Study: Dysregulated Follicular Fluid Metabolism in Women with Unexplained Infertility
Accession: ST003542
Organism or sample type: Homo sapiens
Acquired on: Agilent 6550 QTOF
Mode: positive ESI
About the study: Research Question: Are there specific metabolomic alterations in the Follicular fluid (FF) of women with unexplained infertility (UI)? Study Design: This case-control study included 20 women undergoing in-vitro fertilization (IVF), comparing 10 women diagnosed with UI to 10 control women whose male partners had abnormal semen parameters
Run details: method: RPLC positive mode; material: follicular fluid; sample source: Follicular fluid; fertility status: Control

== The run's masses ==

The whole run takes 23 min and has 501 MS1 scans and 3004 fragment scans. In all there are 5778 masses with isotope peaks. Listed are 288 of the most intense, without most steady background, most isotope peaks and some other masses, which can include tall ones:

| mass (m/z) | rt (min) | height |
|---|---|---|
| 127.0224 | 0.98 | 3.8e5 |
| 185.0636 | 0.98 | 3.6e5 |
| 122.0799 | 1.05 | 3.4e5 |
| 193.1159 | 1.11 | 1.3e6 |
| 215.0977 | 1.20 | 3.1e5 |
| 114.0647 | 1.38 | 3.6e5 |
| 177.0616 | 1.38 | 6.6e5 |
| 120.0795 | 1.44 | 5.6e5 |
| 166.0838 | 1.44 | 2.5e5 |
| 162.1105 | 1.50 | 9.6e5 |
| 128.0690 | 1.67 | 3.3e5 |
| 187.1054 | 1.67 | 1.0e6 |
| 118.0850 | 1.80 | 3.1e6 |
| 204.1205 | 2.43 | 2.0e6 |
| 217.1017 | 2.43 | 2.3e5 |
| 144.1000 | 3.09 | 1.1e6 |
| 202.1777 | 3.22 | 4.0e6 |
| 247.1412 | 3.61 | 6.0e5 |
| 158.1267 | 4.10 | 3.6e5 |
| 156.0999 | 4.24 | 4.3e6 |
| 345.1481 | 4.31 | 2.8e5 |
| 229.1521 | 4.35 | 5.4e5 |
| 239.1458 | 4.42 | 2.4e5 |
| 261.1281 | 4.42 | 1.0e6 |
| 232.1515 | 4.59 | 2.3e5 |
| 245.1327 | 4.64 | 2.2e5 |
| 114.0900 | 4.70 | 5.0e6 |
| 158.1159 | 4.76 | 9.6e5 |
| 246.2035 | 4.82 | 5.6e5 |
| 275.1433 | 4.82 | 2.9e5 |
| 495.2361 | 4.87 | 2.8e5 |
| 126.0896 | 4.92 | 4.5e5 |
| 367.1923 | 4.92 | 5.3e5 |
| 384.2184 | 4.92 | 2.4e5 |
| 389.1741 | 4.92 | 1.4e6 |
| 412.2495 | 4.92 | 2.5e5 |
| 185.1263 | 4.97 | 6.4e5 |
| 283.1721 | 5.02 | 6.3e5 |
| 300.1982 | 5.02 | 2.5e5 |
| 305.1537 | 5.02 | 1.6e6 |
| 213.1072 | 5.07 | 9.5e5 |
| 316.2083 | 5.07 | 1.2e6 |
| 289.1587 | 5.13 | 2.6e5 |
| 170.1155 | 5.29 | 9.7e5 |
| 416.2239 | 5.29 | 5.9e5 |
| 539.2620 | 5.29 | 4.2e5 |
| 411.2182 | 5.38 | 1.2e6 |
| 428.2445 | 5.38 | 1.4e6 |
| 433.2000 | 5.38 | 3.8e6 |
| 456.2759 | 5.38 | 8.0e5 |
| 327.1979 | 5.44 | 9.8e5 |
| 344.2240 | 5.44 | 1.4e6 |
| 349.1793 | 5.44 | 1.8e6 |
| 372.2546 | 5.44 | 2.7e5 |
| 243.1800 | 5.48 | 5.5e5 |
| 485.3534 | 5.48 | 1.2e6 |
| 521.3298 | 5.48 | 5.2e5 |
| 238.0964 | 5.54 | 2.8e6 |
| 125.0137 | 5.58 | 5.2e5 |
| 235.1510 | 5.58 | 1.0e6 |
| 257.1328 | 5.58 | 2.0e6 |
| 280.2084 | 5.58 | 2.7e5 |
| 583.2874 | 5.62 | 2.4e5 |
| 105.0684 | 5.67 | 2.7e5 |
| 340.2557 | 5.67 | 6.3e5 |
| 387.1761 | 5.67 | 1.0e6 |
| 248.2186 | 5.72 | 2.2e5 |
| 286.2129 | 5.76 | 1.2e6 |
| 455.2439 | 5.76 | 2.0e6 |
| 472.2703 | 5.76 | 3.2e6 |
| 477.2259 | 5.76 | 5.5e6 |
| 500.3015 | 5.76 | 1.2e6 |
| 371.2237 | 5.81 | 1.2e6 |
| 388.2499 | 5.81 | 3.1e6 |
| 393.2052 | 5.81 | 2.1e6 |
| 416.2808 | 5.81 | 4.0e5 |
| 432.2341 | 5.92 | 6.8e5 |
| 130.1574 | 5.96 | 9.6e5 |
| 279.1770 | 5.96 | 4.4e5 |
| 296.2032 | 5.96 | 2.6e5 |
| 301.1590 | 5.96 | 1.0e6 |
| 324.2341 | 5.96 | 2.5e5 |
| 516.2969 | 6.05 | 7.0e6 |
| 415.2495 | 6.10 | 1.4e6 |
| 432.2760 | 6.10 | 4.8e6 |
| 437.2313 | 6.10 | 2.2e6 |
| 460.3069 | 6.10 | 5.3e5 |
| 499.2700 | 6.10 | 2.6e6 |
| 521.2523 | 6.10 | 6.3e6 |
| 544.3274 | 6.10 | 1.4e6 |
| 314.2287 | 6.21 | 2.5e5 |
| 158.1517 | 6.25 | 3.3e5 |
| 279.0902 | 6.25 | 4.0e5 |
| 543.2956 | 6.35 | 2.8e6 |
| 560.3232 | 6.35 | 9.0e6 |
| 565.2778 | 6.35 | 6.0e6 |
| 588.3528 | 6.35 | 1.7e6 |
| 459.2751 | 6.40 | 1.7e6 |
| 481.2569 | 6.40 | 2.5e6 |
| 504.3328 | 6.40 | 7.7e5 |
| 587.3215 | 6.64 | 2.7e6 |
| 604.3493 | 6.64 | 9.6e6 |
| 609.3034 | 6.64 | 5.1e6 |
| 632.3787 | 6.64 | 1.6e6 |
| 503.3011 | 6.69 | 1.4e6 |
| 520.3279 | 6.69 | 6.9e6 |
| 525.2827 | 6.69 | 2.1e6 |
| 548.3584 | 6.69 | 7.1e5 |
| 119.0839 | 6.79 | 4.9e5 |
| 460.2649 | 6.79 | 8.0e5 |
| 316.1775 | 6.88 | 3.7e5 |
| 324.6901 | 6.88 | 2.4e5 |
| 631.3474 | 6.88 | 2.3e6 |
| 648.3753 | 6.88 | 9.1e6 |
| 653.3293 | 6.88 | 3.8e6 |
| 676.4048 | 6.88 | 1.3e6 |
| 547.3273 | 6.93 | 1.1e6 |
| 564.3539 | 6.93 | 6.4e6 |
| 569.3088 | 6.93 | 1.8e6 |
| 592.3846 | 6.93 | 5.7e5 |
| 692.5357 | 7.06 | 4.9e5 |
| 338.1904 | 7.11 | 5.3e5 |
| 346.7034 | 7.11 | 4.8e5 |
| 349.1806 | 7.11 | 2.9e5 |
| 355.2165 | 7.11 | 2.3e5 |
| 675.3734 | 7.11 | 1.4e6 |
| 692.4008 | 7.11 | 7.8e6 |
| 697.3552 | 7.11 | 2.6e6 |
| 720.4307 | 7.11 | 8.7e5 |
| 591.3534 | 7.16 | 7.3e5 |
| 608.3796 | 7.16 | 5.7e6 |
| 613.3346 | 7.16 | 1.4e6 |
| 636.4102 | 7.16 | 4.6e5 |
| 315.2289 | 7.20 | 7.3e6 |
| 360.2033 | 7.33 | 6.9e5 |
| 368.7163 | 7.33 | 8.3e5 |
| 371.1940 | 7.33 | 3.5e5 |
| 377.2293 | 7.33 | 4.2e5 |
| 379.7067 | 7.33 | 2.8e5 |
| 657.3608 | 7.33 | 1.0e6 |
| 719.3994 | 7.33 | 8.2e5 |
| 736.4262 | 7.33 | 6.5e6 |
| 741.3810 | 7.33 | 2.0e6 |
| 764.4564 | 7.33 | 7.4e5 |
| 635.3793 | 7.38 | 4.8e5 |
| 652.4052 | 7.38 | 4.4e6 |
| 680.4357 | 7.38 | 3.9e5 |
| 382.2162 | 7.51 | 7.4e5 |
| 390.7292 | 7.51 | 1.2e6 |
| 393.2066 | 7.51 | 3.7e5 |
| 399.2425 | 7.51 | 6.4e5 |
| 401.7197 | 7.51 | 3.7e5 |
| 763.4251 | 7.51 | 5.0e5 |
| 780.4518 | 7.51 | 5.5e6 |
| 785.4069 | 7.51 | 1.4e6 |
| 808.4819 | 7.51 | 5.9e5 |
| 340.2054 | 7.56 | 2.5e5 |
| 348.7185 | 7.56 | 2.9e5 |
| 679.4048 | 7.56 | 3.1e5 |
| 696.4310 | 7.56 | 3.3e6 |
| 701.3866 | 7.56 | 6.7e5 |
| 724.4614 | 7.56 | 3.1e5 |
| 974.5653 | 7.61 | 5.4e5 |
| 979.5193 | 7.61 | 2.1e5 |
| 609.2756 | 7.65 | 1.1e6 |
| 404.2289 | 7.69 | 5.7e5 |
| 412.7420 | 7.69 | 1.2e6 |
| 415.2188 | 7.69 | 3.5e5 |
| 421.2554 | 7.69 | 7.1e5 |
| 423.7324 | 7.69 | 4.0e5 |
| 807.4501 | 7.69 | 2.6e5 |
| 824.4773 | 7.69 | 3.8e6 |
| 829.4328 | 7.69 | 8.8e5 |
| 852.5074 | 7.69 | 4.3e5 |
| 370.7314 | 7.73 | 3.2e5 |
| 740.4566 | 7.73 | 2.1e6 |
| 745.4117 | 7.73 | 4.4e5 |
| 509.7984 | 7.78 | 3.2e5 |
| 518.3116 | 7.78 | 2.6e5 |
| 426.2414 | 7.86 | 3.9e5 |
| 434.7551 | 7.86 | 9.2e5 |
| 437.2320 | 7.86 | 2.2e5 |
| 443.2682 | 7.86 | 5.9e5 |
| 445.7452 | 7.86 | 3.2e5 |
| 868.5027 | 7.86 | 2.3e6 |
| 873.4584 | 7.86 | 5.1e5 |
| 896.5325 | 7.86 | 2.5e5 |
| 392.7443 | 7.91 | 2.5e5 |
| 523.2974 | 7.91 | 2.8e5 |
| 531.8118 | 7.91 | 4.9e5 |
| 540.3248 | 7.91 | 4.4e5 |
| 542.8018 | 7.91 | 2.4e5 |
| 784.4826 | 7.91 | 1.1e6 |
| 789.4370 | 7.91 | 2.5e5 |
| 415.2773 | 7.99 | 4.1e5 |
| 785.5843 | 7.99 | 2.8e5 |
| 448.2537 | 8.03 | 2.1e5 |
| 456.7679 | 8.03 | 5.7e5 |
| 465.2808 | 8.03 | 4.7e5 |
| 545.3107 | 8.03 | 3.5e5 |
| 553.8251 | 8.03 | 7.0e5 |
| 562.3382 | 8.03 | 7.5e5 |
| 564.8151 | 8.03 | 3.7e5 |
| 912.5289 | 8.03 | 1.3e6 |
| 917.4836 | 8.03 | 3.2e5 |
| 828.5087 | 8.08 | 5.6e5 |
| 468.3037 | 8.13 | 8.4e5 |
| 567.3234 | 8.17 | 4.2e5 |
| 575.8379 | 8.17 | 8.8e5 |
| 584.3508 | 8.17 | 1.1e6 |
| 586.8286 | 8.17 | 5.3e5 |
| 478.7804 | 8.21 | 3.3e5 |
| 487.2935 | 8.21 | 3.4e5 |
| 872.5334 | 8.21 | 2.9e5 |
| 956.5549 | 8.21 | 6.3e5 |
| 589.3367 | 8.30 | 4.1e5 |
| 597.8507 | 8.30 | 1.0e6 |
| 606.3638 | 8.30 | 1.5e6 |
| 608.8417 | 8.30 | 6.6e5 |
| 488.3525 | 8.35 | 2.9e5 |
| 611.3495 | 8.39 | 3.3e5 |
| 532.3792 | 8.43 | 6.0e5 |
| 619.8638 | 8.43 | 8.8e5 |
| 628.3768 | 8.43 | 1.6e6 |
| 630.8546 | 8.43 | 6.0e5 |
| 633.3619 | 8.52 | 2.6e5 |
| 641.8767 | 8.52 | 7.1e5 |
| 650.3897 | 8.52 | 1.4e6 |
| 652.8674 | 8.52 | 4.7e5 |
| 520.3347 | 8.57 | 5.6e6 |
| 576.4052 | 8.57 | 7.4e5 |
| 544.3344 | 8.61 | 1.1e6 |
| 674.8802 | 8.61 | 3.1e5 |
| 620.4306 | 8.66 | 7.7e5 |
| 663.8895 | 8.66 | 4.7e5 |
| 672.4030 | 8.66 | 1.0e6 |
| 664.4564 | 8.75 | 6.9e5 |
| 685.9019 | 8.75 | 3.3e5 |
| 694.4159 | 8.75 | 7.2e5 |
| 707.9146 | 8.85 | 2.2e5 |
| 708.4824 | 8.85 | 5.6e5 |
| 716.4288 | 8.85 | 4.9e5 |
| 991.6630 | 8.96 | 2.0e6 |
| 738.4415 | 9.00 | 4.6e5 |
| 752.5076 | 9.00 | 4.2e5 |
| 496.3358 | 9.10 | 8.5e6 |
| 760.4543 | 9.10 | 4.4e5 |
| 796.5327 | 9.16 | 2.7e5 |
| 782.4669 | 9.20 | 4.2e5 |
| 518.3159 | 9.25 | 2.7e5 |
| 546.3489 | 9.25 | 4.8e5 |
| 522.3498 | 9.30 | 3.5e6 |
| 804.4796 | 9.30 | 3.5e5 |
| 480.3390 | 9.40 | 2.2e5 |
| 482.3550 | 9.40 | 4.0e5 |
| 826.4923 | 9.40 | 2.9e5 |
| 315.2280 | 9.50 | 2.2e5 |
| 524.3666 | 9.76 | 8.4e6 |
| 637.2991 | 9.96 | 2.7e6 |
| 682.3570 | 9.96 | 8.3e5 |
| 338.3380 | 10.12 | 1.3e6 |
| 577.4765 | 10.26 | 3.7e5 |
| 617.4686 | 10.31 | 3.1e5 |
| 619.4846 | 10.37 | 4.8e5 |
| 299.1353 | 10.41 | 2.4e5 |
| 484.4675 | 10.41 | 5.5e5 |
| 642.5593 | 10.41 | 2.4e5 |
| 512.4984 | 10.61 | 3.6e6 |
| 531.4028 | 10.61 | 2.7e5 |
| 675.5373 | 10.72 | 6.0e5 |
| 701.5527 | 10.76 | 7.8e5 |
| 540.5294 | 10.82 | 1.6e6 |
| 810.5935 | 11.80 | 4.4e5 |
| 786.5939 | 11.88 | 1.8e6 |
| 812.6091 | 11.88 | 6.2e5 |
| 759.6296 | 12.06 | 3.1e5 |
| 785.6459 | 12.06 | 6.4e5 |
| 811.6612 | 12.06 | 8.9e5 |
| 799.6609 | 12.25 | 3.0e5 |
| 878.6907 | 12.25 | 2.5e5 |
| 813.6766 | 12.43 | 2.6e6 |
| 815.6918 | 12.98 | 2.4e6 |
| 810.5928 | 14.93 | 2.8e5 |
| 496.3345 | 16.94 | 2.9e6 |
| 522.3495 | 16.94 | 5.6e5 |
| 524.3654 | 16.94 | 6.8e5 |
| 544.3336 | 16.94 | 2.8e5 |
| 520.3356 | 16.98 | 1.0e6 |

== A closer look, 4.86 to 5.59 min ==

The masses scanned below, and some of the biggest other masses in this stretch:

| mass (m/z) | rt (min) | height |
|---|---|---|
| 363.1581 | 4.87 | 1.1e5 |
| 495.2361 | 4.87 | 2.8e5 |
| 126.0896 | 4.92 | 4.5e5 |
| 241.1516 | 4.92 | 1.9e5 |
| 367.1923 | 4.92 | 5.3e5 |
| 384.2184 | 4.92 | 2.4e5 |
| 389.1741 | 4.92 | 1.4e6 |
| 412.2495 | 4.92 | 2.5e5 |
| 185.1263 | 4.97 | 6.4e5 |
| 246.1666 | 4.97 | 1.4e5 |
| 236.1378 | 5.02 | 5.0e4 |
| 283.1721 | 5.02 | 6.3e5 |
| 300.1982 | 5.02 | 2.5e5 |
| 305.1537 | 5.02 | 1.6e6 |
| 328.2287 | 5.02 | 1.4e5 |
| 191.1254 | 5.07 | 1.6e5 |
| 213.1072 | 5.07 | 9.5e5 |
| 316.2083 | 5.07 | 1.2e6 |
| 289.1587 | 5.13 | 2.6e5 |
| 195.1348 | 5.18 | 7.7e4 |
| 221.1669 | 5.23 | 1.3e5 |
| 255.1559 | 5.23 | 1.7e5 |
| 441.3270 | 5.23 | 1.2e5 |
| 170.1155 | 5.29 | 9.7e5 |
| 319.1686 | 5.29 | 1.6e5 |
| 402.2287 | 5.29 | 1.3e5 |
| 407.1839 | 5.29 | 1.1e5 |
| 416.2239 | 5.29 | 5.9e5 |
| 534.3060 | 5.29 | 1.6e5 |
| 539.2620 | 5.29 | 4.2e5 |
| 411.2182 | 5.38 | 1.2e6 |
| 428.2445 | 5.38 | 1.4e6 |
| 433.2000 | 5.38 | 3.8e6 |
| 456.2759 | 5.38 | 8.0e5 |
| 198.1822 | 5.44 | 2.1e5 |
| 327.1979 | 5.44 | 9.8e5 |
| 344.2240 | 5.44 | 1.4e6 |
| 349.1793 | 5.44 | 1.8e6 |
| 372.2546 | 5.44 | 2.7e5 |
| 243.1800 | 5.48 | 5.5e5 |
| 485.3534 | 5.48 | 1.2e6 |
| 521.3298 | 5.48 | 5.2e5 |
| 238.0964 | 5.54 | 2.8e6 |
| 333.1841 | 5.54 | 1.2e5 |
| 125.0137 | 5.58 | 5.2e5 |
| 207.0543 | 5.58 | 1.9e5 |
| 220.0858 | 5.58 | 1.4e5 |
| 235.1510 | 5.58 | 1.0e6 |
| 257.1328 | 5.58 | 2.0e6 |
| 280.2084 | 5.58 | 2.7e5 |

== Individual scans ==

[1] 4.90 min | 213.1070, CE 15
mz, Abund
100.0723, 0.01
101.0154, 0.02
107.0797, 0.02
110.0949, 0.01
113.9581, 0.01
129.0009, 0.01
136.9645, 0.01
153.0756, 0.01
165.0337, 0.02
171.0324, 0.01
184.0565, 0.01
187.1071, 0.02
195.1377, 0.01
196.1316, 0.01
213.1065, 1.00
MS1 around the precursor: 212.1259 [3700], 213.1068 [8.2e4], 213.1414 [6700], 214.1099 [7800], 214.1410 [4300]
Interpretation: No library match. No confident formula. Fragments with one fitting formula: 107.0797 C3H11N2O2+.

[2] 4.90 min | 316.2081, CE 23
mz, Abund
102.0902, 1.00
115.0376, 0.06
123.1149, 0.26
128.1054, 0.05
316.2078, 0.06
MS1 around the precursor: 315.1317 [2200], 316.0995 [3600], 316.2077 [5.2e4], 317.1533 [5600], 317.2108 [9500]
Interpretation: Fragments: 128.1054 C7H14NO+, 123.1149 C9H15+, 115.0376 C5H7O3+, 102.0902 C5H12NO+. Likely formula C16H29NO5 ([M+H]+, ion C16H30NO5+). Class: Fatty Acyls.
Chance of each structure for C16H29NO5 [M+H]+: COC(=O)CCC(=O)OCCN1C(C)(C)CC(O)CC1(C)C: 8% | CC1(C)CC(OC(=O)CCCC(=O)O)CC(C)(C)N1CCO (in silico): 3% | COC(=O)CCC(=O)OC1CC(C)(C)N(CCO)C(C)(C)C1 (in silico): 3% | other: 86%

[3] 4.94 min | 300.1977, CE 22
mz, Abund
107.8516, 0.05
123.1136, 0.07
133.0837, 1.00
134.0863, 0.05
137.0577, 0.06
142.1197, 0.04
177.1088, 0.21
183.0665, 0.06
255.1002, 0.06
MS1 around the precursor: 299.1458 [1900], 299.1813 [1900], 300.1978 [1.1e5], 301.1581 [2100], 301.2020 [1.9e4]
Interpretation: Best ion formula, uncertain: C12H30NO7+. Another ion of the same compound would help confirm this. Much of the strong signal is not assigned to this ion.

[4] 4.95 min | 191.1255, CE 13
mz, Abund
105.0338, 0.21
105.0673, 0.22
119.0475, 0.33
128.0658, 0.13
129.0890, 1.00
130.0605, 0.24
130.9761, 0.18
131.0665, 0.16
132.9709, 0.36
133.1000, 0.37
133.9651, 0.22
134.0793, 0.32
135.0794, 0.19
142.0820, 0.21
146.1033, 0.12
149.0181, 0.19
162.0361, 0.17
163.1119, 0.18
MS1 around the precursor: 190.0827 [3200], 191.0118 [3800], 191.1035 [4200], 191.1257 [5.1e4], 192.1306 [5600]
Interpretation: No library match. No confident formula. Losses from the precursor: CH3NO to 146.1033. Fragments with one fitting formula: 134.0793 C5H12NO3+.

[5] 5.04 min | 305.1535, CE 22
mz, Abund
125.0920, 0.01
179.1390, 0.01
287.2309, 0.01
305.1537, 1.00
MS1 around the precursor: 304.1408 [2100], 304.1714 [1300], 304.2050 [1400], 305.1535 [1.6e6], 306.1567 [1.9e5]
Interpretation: Elutes with scan 3, and together they fit one molecule, C12H26O7, as [M+NH4]+ there and [M+Na]+ here. The ion is then C12H26NaO7+.

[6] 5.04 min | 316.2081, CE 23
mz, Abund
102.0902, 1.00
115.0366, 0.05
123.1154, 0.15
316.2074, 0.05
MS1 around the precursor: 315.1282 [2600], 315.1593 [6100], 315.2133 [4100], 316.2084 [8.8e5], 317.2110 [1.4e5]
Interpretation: Peaks explained: 123.1154 C9H15+, 102.0902 C5H12NO+. Likely formula C16H29NO5 ([M+H]+, ion C16H30NO5+). Class: Fatty Acyls.
Chance of each structure for C16H29NO5 [M+H]+: COC(=O)CCC(=O)OCCN1C(C)(C)CC(O)CC1(C)C: 8% | CC1(C)CC(OC(=O)CCCC(=O)O)CC(C)(C)N1CCO (in silico): 3% | COC(=O)CCC(=O)OC1CC(C)(C)N(CCO)C(C)(C)C1 (in silico): 3% | other: 86%

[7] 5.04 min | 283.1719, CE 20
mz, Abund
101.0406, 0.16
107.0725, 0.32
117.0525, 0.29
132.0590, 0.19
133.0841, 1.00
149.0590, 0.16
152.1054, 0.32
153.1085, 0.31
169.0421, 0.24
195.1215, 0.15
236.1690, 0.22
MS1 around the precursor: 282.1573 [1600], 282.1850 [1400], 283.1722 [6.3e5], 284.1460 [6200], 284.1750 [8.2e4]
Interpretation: Appears at about the same time as scan 3, and together they fit one molecule, C12H26O7, as [M+NH4]+ there and [M+H]+ here. So this ion is probably C12H27O7+.

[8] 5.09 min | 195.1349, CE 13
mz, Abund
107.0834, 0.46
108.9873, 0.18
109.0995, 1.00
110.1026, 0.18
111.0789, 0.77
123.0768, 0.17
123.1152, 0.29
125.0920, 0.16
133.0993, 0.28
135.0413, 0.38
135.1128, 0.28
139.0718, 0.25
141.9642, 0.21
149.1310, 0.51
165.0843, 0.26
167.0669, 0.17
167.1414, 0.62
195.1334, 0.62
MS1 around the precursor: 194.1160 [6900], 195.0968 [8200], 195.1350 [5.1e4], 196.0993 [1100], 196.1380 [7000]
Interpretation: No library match. No confident formula. Losses from the precursor: C4H8 to 139.0718. Fragments with one fitting formula: 149.1310 C11H17+, 133.0993 C10H13+, 123.1152 C9H15+, 109.0995 C8H13+.

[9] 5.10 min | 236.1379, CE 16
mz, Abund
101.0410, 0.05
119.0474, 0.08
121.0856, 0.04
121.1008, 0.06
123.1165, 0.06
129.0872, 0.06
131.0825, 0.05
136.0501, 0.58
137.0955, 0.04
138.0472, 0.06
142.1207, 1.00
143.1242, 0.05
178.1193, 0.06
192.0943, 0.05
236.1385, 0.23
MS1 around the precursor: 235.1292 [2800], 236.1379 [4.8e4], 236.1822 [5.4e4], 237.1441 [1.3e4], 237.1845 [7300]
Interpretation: Best ion formula, uncertain: C12H18N3O2+. The spectrum may be mixed.

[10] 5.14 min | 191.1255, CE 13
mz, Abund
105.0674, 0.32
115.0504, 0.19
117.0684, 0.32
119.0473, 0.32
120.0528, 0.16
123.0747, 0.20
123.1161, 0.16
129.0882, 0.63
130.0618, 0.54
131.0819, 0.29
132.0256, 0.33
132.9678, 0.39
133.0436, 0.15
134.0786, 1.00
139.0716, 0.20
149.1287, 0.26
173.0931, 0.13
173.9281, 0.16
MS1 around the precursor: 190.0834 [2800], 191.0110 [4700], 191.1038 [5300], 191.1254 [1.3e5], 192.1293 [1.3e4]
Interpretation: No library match. No confident formula. Fragments with one fitting formula: 123.1161 C9H15+.

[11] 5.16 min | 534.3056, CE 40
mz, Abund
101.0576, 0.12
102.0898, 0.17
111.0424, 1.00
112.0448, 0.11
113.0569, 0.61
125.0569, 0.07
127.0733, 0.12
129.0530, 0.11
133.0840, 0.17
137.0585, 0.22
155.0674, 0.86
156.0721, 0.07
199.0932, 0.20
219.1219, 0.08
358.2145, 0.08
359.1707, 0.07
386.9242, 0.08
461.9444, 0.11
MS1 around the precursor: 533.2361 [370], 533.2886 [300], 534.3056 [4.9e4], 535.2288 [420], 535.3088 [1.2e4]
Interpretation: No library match. No confident formula.

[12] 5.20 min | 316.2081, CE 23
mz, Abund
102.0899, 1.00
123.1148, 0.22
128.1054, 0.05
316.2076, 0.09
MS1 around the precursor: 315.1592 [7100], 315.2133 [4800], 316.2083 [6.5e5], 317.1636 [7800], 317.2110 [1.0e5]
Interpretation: Likely formula C16H29NO5 ([M+H]+, ion C16H30NO5+). Class: Fatty Acyls.
Chance of each structure for C16H29NO5 [M+H]+: COC(=O)CCC(=O)OCCN1C(C)(C)CC(O)CC1(C)C: 8% | CC1(C)CC(OC(=O)CCCC(=O)O)CC(C)(C)N1CCO (in silico): 3% | COC(=O)CCC(=O)OC1CC(C)(C)N(CCO)C(C)(C)C1 (in silico): 3% | other: 86%

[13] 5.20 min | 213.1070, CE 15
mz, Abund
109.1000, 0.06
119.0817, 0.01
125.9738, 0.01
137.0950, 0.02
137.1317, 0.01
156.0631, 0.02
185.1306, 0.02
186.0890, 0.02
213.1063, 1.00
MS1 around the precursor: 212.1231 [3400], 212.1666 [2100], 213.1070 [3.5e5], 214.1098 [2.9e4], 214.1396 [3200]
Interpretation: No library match. No confident formula.

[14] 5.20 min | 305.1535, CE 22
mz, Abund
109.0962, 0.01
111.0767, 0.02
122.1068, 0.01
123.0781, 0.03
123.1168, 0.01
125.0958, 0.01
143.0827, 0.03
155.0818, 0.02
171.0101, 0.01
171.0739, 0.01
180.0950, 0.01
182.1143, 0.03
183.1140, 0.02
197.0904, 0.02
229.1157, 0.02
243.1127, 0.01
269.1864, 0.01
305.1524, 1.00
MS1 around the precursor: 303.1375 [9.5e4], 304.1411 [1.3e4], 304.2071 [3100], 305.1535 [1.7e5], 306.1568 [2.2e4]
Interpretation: This mass peaks at the same time as that of scan 3, and together they fit one molecule, C12H26O7, as [M+NH4]+ there and [M+Na]+ here. Without that clue: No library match. No confident formula. Fragments with one fitting formula: 125.0958 C8H13O+.

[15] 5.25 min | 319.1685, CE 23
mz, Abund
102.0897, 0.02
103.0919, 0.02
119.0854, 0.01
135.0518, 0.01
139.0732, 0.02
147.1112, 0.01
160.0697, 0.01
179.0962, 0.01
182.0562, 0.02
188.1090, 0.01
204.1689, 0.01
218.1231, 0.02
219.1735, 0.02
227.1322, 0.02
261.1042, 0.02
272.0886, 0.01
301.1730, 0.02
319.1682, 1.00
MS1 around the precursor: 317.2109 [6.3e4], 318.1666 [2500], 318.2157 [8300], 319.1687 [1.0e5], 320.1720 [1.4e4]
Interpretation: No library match. No confident formula. Fragments with one fitting formula: 147.1112 C6H15N2O2+, 119.0854 C9H11+.

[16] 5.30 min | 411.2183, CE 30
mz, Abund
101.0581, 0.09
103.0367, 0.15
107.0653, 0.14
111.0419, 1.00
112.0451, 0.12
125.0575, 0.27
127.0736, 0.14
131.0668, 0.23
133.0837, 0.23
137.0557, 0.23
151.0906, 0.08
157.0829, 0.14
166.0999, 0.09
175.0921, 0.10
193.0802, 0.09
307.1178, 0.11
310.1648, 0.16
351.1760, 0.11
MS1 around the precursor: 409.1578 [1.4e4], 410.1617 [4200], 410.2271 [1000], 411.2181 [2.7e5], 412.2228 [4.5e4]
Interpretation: Tentatively Azimexon, CC(C)(N1CC1C#N)N1CC1C(N)=O or a related isomer (C9H14N4O, [2M+Na]+). Another ion of the same compound would help confirm this.

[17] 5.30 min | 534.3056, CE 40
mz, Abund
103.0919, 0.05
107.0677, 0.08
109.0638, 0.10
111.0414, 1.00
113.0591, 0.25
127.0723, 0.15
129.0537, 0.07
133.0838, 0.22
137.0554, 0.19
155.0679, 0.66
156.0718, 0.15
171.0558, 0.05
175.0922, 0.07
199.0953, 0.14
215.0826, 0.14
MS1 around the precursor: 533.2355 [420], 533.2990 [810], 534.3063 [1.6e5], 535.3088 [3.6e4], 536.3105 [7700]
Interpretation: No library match. No confident formula. Fragments with one fitting formula: 129.0537 C6H9O3+, 113.0591 C6H9O2+.

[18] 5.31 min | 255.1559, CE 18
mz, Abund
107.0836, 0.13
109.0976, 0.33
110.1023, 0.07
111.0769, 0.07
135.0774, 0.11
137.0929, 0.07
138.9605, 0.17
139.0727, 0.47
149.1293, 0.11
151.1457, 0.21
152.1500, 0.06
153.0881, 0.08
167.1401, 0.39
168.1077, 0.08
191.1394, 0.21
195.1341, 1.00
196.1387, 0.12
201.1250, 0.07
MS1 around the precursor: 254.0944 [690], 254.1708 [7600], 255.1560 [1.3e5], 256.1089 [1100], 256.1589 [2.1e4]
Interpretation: Best ion formula, uncertain: C14H23O4+. A better scan would help confirm this. Much of the strong signal is not assigned to this ion.

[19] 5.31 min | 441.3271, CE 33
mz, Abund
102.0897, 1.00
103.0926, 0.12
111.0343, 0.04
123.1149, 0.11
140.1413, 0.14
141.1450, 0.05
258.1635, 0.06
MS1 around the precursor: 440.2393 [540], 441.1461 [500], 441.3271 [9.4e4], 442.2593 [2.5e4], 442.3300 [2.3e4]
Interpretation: Likely formula C24H44N2O5 ([M+H]+, ion C24H45N2O5+). Class: Piperidines. A better scan would help confirm this.
Chance of each structure for C24H44N2O5 [M+H]+: CC1(C)CC(OC(=O)CCC(=O)OC2CC(C)(C)N(CCO)C(C)(C)C2)CC(C)(C)N1 (in silico): 10% | other: 90%

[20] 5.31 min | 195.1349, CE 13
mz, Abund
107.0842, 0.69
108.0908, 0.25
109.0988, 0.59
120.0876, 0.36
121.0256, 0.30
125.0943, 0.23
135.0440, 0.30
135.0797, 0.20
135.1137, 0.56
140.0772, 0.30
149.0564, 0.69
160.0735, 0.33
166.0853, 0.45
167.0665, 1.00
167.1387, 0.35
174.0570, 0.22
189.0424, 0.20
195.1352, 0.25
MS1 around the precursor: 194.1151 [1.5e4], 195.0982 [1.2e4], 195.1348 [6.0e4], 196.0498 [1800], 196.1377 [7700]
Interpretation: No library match. No confident formula. Losses from the precursor: C2H4O2 to 135.1137. Fragments with one fitting formula: 135.0797 C9H11O+, 107.0842 C8H11+.

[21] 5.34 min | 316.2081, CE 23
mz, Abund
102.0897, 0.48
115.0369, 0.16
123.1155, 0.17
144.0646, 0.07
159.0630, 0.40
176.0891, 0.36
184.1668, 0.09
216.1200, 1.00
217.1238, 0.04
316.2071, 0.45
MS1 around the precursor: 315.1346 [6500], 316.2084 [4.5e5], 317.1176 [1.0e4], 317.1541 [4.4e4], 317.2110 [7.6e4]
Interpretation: Fragments: 216.1200 C10H18NO4+, 159.0630 C7H11O4+, 123.1155 C9H15+, 102.0897 C5H12NO+. [M+H]+ of C16H29NO5; best candidate, uncertain: COC(=O)CCC(=O)OCCN1C(C)(C)CC(O)CC1(C)C.
Chance of each structure for C16H29NO5 [M+H]+: COC(=O)CCC(=O)OCCN1C(C)(C)CC(O)CC1(C)C: 63% | C=C(CC(=O)OC)OOCCN1C(C)(C)CC(O)CC1(C)C: 6% | COC(=O)CCC(=O)OCCN1C(C)(C)CCC(O)C1(C)C: 3% | other: 28%

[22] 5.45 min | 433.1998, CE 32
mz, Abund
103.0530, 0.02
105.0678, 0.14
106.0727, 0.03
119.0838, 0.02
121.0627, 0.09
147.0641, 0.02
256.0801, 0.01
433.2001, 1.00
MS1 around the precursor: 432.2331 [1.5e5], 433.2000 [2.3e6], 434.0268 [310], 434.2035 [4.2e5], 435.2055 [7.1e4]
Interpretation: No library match. No confident formula. Fragments with one fitting formula: 119.0838 C9H11+, 103.0530 C8H7+.

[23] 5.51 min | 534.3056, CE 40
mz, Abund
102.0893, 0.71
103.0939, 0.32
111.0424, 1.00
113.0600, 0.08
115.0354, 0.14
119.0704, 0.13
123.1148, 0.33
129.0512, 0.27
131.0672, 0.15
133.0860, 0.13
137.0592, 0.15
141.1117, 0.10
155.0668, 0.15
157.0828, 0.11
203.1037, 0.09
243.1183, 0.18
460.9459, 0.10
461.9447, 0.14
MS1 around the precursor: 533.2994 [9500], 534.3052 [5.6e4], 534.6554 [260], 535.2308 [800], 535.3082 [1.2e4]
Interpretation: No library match. No confident formula. Fragments with one fitting formula: 141.1117 C6H13N4+, 137.0592 C8H9O2+.

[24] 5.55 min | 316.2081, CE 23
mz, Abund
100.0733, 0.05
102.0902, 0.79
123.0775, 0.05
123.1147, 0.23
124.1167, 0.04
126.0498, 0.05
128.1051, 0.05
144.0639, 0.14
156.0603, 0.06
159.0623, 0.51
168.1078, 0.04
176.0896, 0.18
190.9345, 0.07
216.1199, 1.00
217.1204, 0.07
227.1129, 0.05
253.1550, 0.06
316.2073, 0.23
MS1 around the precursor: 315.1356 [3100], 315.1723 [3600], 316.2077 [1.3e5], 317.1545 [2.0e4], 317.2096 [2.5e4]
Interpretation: Best ion formula, uncertain: C16H30NO5+. A better scan would help confirm this. Much of the strong signal is not assigned to this ion.

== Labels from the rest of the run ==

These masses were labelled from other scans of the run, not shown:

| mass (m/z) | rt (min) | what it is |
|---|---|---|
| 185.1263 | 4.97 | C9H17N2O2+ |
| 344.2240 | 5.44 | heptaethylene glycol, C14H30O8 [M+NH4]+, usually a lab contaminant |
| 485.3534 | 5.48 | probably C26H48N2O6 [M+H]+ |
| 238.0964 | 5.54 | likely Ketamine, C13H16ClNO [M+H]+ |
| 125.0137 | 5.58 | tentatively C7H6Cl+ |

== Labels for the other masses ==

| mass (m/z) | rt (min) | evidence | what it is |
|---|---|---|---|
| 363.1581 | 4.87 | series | likely a PEG-type polymer or detergent, in a series 44.026 Da apart in neutral mass |
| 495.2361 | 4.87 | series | likely a PEG-type polymer or detergent, in a series 44.026 Da apart in neutral mass |
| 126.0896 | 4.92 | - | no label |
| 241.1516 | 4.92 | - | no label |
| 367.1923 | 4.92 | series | likely a PEG-type polymer or detergent, in a series 44.026 Da apart in neutral mass |
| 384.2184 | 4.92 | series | likely a PEG-type polymer or detergent, in a series 44.026 Da apart in neutral mass |
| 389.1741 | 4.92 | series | likely a PEG-type polymer or detergent, in a series 44.026 Da apart in neutral mass |
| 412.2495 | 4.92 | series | likely a PEG-type polymer or detergent, in a series 44.026 Da apart in neutral mass |
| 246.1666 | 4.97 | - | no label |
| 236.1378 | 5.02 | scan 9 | tentatively C12H18N3O2+ (the spectrum may be mixed) |
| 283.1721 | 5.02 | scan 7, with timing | probably [M+H]+ of the molecule that gives 305.1537 (tentatively C12H26O7), in a PEG-type series, so probably a contaminant |
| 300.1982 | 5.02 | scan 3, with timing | probably [M+NH4]+ of the molecule that gives 305.1537 (tentatively C12H26O7), in a PEG-type series, so probably a contaminant |
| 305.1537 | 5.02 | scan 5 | tentatively C12H26NaO7+, which with 283.1721 and 300.1982 fits [M+Na]+ of C12H26O7, in a PEG-type series, so probably a contaminant |
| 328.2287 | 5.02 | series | likely a PEG-type polymer or detergent, in a series 44.026 Da apart in neutral mass |
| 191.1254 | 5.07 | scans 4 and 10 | no label |
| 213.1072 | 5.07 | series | likely a PEG-type polymer or detergent, in a series 44.026 Da apart in neutral mass |
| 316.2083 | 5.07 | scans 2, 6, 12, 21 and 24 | tentatively COC(=O)CCC(=O)OCCN1C(C)(C)CC(O)CC1(C)C, C16H29NO5 [M+H]+, usually a lab contaminant |
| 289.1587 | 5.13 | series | likely a PEG-type polymer or detergent, in a series 44.026 Da apart in neutral mass |
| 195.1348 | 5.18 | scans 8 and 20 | no label |
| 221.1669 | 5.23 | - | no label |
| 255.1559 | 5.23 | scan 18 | tentatively C14H23O4+ (the spectrum may be mixed) |
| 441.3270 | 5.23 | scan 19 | probably C24H44N2O5 [M+H]+ |
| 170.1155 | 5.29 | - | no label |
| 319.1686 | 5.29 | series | likely a PEG-type polymer or detergent, in a series 44.026 Da apart in neutral mass |
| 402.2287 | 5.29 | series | likely a PEG-type polymer or detergent, in a series 44.026 Da apart in neutral mass |
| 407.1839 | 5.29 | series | likely a PEG-type polymer or detergent, in a series 44.026 Da apart in neutral mass |
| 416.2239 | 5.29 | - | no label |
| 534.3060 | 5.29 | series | likely a PEG-type polymer or detergent, in a series 44.026 Da apart in neutral mass |
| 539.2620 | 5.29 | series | likely a PEG-type polymer or detergent, in a series 44.026 Da apart in neutral mass |
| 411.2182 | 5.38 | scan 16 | tentatively Azimexon or an isomer, C9H14N4O [2M+Na]+ |
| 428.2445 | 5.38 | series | likely a PEG-type polymer or detergent, in a series 44.026 Da apart in neutral mass |
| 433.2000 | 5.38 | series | likely a PEG-type polymer or detergent, in a series 44.026 Da apart in neutral mass |
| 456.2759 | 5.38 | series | likely a PEG-type polymer or detergent, in a series 44.026 Da apart in neutral mass |
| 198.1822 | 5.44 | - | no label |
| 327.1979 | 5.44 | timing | probably [M+H]+ of the molecule that gives 344.2240 (heptaethylene glycol), usually a lab contaminant |
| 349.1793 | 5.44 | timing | probably [M+Na]+ of the molecule that gives 344.2240 (heptaethylene glycol), usually a lab contaminant |
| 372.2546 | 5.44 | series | likely a PEG-type polymer or detergent, in a series 44.026 Da apart in neutral mass |
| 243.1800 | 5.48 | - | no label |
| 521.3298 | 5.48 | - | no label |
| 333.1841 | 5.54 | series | likely a PEG-type polymer or detergent, in a series 44.026 Da apart in neutral mass |
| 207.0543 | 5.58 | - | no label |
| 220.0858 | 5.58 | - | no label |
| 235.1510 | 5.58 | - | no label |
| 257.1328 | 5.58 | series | likely a PEG-type polymer or detergent, in a series 44.026 Da apart in neutral mass |
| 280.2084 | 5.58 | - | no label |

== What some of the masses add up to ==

- At 5.02 min, 3 masses probably come from one molecule, C12H26O7, in a PEG-type series, so probably a contaminant: 305.1537 [M+Na]+, 283.1721 [M+H]+ and 300.1982 [M+NH4]+.
- At 5.44 min, 3 masses probably come from one molecule, heptaethylene glycol (C14H30O8), usually a lab contaminant: 344.2240 [M+NH4]+, 327.1979 [M+H]+ and 349.1793 [M+Na]+.